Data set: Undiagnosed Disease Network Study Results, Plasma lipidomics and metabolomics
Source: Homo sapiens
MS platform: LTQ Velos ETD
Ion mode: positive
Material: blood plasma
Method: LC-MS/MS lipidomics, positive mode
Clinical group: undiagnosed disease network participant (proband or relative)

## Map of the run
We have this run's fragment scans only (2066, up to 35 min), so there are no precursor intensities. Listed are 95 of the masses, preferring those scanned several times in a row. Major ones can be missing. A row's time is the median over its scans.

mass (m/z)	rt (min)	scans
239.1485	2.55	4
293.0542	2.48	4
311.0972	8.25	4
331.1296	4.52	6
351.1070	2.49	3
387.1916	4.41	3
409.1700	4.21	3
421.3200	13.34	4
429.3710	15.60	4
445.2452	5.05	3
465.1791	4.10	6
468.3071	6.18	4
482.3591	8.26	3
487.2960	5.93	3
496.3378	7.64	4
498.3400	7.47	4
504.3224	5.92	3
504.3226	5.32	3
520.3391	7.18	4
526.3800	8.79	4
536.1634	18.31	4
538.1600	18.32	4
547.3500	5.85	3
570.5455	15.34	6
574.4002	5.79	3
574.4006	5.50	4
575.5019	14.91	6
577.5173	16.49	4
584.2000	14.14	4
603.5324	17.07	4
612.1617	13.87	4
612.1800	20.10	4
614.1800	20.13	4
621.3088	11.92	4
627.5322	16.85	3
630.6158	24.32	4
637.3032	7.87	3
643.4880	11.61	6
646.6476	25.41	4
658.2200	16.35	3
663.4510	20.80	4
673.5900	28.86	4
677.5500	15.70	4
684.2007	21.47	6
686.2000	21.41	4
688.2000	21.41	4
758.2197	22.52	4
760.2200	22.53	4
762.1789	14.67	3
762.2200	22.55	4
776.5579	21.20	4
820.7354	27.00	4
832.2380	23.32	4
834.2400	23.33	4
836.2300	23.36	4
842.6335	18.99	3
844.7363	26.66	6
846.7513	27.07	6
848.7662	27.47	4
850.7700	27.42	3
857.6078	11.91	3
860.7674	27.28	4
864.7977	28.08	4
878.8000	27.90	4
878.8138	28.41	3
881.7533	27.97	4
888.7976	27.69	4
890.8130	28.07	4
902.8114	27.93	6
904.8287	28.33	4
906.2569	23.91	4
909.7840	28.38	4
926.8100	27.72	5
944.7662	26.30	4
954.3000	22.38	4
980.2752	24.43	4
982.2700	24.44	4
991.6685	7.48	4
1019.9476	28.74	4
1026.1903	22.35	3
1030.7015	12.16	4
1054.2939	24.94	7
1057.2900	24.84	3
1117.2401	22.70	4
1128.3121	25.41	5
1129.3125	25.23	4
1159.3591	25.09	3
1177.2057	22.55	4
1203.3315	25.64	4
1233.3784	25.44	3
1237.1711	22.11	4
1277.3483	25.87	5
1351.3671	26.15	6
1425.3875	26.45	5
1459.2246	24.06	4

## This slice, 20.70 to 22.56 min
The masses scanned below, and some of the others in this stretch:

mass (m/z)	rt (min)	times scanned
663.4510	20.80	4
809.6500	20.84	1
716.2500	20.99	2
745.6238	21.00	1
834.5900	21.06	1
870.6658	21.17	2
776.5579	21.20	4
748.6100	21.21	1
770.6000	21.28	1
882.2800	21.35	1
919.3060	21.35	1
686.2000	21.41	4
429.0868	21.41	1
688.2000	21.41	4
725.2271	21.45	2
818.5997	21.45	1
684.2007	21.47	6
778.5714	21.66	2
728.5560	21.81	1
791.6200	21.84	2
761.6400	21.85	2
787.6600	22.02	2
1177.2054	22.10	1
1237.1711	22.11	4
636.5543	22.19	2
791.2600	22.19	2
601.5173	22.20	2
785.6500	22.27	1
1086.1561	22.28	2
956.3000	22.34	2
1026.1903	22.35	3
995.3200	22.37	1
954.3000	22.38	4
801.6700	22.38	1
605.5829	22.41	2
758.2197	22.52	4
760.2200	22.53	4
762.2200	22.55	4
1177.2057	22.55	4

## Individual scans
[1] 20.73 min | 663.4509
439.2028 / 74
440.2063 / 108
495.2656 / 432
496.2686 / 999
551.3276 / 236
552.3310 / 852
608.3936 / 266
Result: [M+H]+ of C42H63O4P, probably Tris(2,4-di-tert-butylphenyl)phosphate, CC(C)(C)c1ccc(OP(=O)(Oc2ccc(C(C)(C)C)cc2C(C)(C)C)Oc2ccc(C(C)(C)C)cc2C(C)(C)C)c(C(C)(C)C)c1.

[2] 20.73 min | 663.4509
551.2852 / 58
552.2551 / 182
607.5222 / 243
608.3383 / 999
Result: Ion formula C42H64O4P+; adduct and structure open. This scan alone may not settle the call. Some main peaks are unassigned, so the spectrum may be mixed.

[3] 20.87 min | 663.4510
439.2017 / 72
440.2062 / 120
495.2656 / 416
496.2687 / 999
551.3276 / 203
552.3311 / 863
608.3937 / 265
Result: [M+H]+ of C42H63O4P, probably Tris(2,4-di-tert-butylphenyl)phosphate, CC(C)(C)c1ccc(OP(=O)(Oc2ccc(C(C)(C)C)cc2C(C)(C)C)Oc2ccc(C(C)(C)C)cc2C(C)(C)C)c(C(C)(C)C)c1.

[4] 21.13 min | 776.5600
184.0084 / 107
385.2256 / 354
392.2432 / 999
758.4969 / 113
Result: Ion formula C45H79NO7P+; adduct and structure open. This scan alone may not settle the call.

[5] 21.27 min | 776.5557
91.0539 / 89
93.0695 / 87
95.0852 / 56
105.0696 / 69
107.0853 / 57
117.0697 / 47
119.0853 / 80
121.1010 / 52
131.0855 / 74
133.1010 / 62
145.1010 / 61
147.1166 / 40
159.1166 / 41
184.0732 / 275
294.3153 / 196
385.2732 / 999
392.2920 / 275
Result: Ion formula C45H79NO7P+; adduct and structure open. (p = 1.00). Likely class: Glycerophospholipids.
Fragment ions: 91.0539 C7H7+; 93.0695 C7H9+; 95.0852 C7H11+; 105.0696 C8H9+; 107.0853 C8H11+; 117.0697 C9H9+; 119.0853 C9H11+; 121.1010 C9H13+; 131.0855 C10H11+; 133.1010 C10H13+; 145.1010 C11H13+; 147.1166 C11H15+; 159.1166 C12H15+; 184.0732 C5H15NO4P+; 294.3153 C20H40N+; 385.2732 C25H37O3+; 392.2920 C20H43NO4P+

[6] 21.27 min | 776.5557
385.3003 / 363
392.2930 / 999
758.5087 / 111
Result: Ion formula probably C45H79NO7P+. (p = 0.71)

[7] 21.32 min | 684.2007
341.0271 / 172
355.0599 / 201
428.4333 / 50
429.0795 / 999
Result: Reads as siloxane background ion. This scan alone may not settle the call. (p = 0.93)

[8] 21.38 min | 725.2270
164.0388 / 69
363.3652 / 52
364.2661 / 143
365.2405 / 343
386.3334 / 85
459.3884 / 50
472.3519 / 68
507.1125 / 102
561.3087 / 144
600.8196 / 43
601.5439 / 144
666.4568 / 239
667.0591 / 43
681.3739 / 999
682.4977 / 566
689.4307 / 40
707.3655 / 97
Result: Ion formula probably C33H41O18+. This scan alone may not settle the call. Some main peaks are unassigned, so the spectrum may be mixed.

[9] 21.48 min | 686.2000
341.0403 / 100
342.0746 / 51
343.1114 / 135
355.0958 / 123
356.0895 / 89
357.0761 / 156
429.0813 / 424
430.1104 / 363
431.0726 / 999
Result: Reads as siloxane background ion. This scan alone may not settle the call. (p = 0.93)

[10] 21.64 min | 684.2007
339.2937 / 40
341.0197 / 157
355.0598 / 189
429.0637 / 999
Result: Reads as siloxane background ion. This scan alone may not settle the call. (p = 0.93)

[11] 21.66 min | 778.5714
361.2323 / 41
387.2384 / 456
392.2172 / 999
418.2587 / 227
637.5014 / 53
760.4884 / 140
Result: Ion formula C45H81NO7P+; adduct and structure open. (p = 0.98). Likely class: Glycerophospholipids. This scan alone may not settle the call.
Fragment ions: 392.2172 C18H35NO6P+

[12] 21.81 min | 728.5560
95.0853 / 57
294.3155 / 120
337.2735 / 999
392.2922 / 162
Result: Ion formula C41H79NO7P+; adduct and structure open. (p = 1.00). Likely class: Glycerophospholipids.
Fragment ions: 95.0853 C7H11+; 294.3155 C20H40N+; 337.2735 C21H37O3+; 392.2922 C20H43NO4P+

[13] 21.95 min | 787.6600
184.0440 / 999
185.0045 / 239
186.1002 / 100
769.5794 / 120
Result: Ion formula probably C45H90N2O6P+. The selected precursor is its M+2 isotope peak. (p = 0.52)

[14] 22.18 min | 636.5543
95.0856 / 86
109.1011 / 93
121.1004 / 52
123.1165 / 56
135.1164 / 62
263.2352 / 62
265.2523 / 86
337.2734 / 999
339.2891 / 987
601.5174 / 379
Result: The fragments point to diacylglycerol: DG 18:1_18:2, C39H70O5, [M+NH4]+.
Fragment ions: 95.0856 C7H11+; 109.1011 C8H13+; 121.1004 C9H13+; 123.1165 C9H15+; 135.1164 C10H15+; 265.2523 C18H33O+; 337.2734 C21H37O3+; 339.2891 C21H39O3+; 601.5174 C39H69O4+ loss of H2O + NH3

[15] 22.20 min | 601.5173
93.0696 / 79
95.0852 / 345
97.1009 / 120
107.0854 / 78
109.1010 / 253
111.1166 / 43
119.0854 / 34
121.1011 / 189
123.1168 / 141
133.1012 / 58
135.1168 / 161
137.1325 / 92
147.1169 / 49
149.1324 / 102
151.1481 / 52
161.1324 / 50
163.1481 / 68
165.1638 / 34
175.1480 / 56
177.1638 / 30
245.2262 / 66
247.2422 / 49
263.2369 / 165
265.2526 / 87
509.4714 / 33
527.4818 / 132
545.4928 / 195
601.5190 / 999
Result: Comes out with scan 14, and together they fit one molecule, C39H70O5, as [M+NH4]+ there and [M+H-H2O]+ here. That would make the ion C39H69O4+.
Fragment ions: 93.0696 C7H9+; 95.0852 C7H11+; 97.1009 C7H13+; 107.0854 C8H11+; 109.1010 C8H13+; 111.1166 C8H15+; 119.0854 C9H11+; 121.1011 C9H13+; 123.1168 C9H15+; 133.1012 C10H13+; 135.1168 C10H15+; 137.1325 C10H17+; 147.1169 C11H15+; 149.1324 C11H17+; 151.1481 C11H19+; 161.1324 C12H17+; 163.1481 C12H19+; 165.1638 C12H21+; 175.1480 C13H19+; 177.1638 C13H21+; 245.2262 C18H29+; 247.2422 C18H31+; 263.2369 C18H31O+; 265.2526 C18H33O+; 509.4714 C36H61O+ loss of C3H8O3; 527.4818 C36H63O2+ loss of C3H6O2; 545.4928 C36H65O3+ loss of C3H4O; 601.5190 C39H69O4+ (precursor)

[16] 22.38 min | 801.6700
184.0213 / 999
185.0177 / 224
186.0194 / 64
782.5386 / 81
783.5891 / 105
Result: Ion formula probably C46H92N2O6P+. The selected precursor is its M+2 isotope peak.

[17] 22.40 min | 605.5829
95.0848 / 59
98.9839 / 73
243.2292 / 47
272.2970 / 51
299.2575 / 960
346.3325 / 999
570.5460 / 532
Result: Mass differences fit H2O + NH3 to 570.5460. Low-mass fragments fit 95.0848 C7H11+.

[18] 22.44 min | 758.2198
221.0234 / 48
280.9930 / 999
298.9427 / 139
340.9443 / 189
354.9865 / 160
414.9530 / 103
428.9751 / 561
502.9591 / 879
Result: Reads as siloxane background ion. This scan alone may not settle the call. (p = 0.93)

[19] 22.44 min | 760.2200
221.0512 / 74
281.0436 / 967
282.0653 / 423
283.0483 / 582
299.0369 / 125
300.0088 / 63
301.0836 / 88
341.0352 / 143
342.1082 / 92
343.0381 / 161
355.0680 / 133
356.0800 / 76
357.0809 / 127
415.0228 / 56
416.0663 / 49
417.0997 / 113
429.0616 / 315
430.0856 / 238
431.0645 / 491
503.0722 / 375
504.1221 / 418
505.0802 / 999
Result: Reads as siloxane background ion. This scan alone may not settle the call. (p = 0.93)

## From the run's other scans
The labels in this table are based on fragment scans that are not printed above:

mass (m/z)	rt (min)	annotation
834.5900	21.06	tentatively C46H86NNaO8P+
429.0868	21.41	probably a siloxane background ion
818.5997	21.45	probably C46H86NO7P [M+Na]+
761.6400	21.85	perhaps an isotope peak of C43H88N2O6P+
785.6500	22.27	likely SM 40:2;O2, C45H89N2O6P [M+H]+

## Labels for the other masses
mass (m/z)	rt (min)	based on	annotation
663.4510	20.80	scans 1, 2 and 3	likely Tris(2,4-di-tert-butylphenyl)phosphate, C42H63O4P [M+H]+, usually a lab contaminant
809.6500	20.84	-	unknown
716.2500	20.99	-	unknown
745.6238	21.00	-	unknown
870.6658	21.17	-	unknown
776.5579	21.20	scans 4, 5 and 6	probably C45H79NO7P+
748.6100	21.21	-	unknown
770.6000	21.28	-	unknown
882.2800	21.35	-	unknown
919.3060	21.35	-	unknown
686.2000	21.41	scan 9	probably a siloxane background ion
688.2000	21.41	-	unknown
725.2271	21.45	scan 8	tentatively C33H41O18+ (the spectrum may be mixed)
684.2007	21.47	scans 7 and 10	probably a siloxane background ion
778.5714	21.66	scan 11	probably C45H81NO7P+
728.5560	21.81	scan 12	C41H79NO7P+
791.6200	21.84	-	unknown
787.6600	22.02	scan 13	perhaps an isotope peak of C45H90N2O6P+
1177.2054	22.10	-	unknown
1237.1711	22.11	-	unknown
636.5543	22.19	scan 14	DG 18:1_18:2, C39H70O5 [M+NH4]+
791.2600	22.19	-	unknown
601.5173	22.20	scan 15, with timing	probably [M+H-H2O]+ of the molecule that gives 636.5543 (DG 18:1_18:2)
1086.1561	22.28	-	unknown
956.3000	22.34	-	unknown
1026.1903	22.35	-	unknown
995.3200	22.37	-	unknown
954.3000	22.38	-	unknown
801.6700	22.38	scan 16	perhaps an isotope peak of C46H92N2O6P+
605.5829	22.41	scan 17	unknown
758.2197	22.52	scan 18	probably a siloxane background ion
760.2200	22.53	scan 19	probably a siloxane background ion
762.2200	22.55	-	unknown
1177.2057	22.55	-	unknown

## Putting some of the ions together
- At 22.19 min, 2 masses probably come from one molecule, DG 18:1_18:2 (C39H70O5): 636.5543 [M+NH4]+ and 601.5173 [M+H-H2O]+.